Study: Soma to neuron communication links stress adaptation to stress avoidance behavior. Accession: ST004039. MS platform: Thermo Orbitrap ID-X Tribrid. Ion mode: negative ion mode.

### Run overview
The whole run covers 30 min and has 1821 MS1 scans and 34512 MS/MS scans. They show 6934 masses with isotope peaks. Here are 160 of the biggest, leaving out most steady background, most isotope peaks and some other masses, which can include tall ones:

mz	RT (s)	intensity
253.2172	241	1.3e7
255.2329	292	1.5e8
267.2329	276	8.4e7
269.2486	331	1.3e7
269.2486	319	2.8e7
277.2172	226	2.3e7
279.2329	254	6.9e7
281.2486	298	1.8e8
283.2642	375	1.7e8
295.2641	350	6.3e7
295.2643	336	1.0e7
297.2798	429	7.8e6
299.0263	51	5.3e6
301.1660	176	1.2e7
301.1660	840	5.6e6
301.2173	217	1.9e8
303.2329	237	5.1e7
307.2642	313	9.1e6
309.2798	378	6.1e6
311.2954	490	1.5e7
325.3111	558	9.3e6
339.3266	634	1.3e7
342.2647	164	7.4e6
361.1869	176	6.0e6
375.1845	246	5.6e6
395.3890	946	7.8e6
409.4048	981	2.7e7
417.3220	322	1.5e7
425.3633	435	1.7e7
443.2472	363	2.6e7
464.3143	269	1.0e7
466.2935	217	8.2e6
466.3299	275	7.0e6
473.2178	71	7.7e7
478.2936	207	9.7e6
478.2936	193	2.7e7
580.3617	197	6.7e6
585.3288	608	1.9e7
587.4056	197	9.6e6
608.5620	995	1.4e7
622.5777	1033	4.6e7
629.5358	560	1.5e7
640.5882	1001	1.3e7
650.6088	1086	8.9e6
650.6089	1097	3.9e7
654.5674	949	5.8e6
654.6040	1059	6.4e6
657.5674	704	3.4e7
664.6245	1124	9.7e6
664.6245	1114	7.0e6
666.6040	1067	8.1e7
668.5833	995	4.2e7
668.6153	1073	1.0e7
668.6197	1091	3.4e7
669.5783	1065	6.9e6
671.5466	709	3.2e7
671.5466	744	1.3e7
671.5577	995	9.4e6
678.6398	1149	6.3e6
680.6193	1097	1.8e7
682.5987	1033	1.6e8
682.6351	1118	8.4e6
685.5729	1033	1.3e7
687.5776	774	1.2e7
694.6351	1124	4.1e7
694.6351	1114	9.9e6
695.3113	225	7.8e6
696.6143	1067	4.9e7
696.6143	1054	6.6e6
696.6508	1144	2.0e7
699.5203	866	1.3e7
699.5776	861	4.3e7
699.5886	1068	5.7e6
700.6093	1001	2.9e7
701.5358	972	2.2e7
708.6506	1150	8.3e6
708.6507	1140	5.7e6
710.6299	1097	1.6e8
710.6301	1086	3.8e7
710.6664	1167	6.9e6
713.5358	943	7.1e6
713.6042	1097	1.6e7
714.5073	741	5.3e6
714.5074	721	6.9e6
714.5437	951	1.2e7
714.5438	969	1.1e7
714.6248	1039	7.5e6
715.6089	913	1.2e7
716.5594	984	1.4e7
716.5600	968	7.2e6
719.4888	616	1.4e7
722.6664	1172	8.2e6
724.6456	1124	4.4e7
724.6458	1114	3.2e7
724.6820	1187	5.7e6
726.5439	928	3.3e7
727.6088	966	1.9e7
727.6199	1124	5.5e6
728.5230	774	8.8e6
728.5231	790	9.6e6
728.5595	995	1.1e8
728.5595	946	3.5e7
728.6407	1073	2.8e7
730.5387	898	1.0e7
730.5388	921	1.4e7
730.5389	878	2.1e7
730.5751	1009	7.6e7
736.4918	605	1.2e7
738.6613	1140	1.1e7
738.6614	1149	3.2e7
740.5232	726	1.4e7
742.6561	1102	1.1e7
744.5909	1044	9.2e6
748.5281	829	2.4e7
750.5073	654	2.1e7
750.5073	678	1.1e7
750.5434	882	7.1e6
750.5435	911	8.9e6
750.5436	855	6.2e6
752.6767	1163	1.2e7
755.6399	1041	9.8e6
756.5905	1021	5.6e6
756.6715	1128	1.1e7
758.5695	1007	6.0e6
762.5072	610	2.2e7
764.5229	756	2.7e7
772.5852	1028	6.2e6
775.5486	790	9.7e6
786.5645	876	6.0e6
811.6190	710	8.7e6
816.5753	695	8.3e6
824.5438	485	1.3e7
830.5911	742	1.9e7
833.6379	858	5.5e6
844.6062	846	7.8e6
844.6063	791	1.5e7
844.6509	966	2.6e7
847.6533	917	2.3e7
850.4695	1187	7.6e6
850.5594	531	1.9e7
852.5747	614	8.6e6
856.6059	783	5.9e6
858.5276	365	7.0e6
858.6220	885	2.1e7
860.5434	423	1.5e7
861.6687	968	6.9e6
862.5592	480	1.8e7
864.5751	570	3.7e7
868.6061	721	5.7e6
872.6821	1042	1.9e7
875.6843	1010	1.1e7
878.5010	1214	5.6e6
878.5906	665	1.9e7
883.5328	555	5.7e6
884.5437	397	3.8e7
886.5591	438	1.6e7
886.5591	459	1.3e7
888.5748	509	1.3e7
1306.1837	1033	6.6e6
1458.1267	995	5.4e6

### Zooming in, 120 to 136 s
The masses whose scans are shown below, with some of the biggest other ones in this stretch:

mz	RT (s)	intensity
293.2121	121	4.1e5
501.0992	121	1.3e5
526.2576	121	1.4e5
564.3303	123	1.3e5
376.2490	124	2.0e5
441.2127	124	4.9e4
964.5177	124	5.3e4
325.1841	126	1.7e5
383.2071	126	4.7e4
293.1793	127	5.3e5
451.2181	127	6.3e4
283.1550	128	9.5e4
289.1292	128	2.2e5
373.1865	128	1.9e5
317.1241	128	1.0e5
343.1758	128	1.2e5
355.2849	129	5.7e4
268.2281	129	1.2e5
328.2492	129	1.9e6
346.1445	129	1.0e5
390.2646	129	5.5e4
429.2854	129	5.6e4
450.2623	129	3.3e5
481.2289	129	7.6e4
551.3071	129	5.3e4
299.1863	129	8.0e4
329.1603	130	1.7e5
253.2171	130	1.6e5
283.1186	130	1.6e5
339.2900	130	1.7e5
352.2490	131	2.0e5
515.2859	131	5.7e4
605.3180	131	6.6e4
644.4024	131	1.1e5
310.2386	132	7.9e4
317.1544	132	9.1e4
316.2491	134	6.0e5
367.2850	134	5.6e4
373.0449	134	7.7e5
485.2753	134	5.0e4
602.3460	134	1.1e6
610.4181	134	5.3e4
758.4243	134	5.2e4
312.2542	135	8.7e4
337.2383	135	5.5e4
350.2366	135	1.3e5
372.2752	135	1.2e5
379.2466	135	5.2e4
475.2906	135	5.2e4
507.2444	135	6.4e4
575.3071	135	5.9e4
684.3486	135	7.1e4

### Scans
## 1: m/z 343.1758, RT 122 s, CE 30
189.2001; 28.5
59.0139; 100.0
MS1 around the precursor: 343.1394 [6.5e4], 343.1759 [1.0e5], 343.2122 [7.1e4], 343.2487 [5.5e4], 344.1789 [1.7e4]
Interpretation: The ion is C17H27O7-. This scan alone may not settle the call. (p = 0.97) The spectrum may be mixed.
Peaks:
- 59.0139 = C2H3O2-

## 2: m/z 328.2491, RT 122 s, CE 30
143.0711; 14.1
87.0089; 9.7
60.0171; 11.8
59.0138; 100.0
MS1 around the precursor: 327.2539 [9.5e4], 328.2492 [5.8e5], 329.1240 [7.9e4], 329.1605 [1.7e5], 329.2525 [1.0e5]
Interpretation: The ion is C18H34NO4-. This scan alone may not settle the call. (p = 0.94).
Peaks:
- 59.0138 = C2H3O2-
- 87.0089 = C3H3O3-
- 143.0711 = C7H11O3-

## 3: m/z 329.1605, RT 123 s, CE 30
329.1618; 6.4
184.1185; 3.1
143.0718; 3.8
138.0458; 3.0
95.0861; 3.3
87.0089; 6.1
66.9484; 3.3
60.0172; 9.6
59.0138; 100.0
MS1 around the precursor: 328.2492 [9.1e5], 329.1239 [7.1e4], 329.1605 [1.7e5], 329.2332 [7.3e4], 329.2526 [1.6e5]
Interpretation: Ion formula probably C16H25O7-. This scan alone may not settle the call. (p = 0.83) The spectrum may be mixed.
Peaks:
- 59.0138 = C2H3O2-
- 87.0089 = C3H3O3-
- 329.1618 = precursor

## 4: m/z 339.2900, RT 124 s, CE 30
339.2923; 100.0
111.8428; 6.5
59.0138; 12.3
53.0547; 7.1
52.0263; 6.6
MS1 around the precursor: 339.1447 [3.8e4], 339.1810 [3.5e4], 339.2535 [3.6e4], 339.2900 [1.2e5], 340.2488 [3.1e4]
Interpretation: Ion formula probably C21H39O3-. The spectrum may be mixed.

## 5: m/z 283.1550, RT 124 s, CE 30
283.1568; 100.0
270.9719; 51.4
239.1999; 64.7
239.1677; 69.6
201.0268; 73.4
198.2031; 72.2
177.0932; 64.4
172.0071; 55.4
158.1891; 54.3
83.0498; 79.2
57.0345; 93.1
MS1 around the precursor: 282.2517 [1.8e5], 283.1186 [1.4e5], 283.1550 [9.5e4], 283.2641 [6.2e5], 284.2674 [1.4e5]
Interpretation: Ion formula probably C15H23O5-. The spectrum may be mixed.

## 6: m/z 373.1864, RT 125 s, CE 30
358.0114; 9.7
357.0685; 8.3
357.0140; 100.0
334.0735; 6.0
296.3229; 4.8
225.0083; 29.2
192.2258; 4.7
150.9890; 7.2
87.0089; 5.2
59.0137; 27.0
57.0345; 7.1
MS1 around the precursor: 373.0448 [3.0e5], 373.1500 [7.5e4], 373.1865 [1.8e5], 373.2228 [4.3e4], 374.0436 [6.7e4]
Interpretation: The ion is C18H29O8-. This scan alone may not settle the call. Much of the strong signal is not assigned to this ion. The spectrum may be mixed.

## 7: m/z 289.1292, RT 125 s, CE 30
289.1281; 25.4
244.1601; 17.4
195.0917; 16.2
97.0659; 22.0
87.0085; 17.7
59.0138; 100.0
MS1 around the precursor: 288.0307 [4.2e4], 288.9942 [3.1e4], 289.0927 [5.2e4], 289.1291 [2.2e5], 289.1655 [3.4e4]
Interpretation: Ion formula probably C13H21O7-. (p = 0.84).
Peaks:
- 59.0138 = C2H3O2-
- 87.0085 = C3H3O3-
- 97.0659 = C6H9O-
- 289.1281 = precursor

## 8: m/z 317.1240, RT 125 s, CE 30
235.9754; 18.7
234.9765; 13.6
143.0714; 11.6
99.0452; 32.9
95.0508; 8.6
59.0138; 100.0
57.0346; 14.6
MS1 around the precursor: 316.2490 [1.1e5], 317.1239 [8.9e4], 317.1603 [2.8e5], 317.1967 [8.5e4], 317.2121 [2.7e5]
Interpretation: The ion is C14H21O8-. This scan alone may not settle the call. (p = 0.93) The spectrum may be mixed.
Peaks:
- 57.0346 = C3H5O-
- 59.0138 = C2H3O2-
- 95.0508 = C6H7O-
- 99.0452 = C5H7O2-
- 143.0714 = C7H11O3-

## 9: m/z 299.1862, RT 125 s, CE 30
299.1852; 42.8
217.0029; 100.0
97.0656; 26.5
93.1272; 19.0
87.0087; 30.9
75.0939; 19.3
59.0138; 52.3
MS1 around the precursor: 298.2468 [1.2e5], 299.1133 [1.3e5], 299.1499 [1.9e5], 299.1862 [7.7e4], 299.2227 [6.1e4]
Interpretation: Ion formula probably C16H27O5-. This scan alone may not settle the call. The spectrum may be mixed.

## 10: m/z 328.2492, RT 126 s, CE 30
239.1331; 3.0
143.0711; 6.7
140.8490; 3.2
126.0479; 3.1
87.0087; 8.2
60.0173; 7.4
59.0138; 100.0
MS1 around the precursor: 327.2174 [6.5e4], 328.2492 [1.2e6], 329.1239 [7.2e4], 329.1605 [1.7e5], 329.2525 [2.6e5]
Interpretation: The ion is C18H34NO4-. This scan alone may not settle the call. (p = 0.97).
Peaks:
- 59.0138 = C2H3O2-
- 87.0087 = C3H3O3-
- 143.0711 = C7H11O3-

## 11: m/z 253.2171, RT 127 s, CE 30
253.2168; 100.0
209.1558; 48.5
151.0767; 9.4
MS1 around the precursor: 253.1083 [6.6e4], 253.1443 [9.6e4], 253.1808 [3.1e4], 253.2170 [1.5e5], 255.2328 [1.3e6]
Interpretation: The ion is C16H29O2-. This scan alone may not settle the call. The spectrum may be mixed.

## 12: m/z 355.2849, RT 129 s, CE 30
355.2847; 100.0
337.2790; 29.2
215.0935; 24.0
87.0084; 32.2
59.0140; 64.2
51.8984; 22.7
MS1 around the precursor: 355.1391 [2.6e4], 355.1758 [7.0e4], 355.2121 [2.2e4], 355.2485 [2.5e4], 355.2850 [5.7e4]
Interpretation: The ion is C21H39O4-. (p = 0.99).
Peaks:
- 59.0140 = C2H3O2-
- 87.0084 = C3H3O3-
- 355.2847 = precursor

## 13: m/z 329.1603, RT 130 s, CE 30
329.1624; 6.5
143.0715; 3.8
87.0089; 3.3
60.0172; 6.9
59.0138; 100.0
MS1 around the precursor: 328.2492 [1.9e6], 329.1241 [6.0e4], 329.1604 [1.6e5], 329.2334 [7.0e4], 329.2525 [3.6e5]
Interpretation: The ion is C16H25O7-. Another ion of the same compound would help confirm this. (p = 0.93).
Peaks:
- 59.0138 = C2H3O2-
- 329.1624 = precursor

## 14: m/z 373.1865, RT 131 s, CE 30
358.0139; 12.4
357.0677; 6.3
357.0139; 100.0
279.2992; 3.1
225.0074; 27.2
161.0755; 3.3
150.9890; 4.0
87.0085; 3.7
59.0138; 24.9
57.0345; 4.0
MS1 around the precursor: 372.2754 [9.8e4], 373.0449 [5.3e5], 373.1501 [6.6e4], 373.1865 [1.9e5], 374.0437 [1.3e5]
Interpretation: Ion formula probably C18H29O8-. This scan alone may not settle the call. Much of the strong signal is not assigned to this ion. The spectrum may be mixed.

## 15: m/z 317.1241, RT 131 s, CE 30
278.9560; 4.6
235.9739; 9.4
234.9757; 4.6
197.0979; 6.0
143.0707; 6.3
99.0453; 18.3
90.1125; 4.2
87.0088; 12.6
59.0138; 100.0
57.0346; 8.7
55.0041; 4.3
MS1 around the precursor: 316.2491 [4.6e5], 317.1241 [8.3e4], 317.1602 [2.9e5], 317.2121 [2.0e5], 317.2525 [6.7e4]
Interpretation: The ion is C14H21O8-. This scan alone may not settle the call. (p = 0.93) The spectrum may be mixed.
Peaks:
- 57.0346 = C3H5O-
- 59.0138 = C2H3O2-
- 87.0088 = C3H3O3-
- 99.0453 = C5H7O2-
- 143.0707 = C7H11O3-

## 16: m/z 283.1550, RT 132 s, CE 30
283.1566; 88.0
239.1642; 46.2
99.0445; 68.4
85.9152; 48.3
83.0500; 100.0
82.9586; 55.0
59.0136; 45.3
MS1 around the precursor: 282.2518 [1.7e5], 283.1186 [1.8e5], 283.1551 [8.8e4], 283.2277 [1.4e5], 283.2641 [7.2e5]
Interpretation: The ion is C15H23O5-. (p = 0.91).
Peaks:
- 59.0136 = C2H3O2-
- 83.0500 = C5H7O-
- 99.0445 = C5H7O2-
- 283.1566 = precursor

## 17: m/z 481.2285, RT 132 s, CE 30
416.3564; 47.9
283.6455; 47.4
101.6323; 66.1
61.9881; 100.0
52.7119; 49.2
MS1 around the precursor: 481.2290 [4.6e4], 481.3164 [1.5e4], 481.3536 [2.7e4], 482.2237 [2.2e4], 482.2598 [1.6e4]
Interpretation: Ion formula probably C21H37O12-. Another ion of the same compound would help confirm this. Much of the strong signal is not assigned to this ion. The spectrum may be mixed.

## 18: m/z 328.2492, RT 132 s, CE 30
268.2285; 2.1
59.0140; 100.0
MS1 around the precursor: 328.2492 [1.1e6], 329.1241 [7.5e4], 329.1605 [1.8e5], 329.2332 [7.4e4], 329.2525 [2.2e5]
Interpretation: The ion is C18H34NO4-. (p = 0.99).
Peaks:
- 59.0140 = C2H3O2-

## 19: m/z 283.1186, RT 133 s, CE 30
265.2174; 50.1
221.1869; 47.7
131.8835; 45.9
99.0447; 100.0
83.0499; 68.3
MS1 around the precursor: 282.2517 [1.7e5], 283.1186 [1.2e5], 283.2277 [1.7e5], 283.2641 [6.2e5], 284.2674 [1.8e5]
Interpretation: Ion formula probably C14H19O6-. (p = 0.85) The spectrum may be mixed.
Peaks:
- 83.0499 = C5H7O-
- 99.0447 = C5H7O2-

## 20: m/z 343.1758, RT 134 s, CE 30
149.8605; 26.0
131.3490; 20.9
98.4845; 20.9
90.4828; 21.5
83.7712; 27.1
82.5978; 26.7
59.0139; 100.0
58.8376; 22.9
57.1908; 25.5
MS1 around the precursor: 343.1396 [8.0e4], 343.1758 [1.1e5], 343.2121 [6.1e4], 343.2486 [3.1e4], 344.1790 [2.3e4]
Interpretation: The ion is C17H27O7-. This scan alone may not settle the call. Much of the strong signal is not assigned to this ion. The spectrum may be mixed.

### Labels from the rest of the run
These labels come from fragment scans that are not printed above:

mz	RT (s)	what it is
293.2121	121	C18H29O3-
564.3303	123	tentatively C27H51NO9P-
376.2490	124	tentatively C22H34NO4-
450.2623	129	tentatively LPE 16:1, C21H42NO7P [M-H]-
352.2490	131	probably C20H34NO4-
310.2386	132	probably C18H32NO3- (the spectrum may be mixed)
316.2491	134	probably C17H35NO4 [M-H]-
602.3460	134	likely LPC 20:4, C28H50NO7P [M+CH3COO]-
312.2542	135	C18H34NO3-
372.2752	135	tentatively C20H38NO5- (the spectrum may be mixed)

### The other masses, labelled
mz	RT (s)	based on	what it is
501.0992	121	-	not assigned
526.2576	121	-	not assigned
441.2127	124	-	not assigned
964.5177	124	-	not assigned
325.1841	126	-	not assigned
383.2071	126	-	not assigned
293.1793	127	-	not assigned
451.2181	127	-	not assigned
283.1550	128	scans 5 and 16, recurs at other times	tentatively C15H23O5- (the spectrum may be mixed) (perhaps background, or a peak's tail)
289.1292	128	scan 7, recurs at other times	tentatively C13H21O7- (perhaps background, or a peak's tail)
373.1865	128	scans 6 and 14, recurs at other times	probably C18H29O8- (the spectrum may be mixed) (perhaps background, or a peak's tail)
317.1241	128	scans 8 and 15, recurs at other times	probably C14H21O8- (the spectrum may be mixed) (perhaps background, or a peak's tail)
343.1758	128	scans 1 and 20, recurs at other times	probably C17H27O7- (the spectrum may be mixed) (perhaps background, or a peak's tail)
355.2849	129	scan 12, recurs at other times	C21H39O4- (perhaps background, or a peak's tail)
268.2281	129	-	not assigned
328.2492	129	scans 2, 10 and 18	probably C18H34NO4-
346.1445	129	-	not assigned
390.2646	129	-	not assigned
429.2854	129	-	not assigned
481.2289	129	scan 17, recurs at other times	tentatively C21H37O12- (the spectrum may be mixed) (perhaps background, or a peak's tail)
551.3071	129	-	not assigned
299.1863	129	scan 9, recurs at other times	tentatively C16H27O5- (the spectrum may be mixed) (perhaps background, or a peak's tail)
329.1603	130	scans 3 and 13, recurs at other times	tentatively C16H25O7- (the spectrum may be mixed) (perhaps background, or a peak's tail)
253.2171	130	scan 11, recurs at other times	probably C16H29O2- (the spectrum may be mixed) (perhaps background, or a peak's tail)
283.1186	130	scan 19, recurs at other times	tentatively C14H19O6- (the spectrum may be mixed) (perhaps background, or a peak's tail)
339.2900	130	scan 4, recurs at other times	tentatively C21H39O3- (the spectrum may be mixed) (perhaps background, or a peak's tail)
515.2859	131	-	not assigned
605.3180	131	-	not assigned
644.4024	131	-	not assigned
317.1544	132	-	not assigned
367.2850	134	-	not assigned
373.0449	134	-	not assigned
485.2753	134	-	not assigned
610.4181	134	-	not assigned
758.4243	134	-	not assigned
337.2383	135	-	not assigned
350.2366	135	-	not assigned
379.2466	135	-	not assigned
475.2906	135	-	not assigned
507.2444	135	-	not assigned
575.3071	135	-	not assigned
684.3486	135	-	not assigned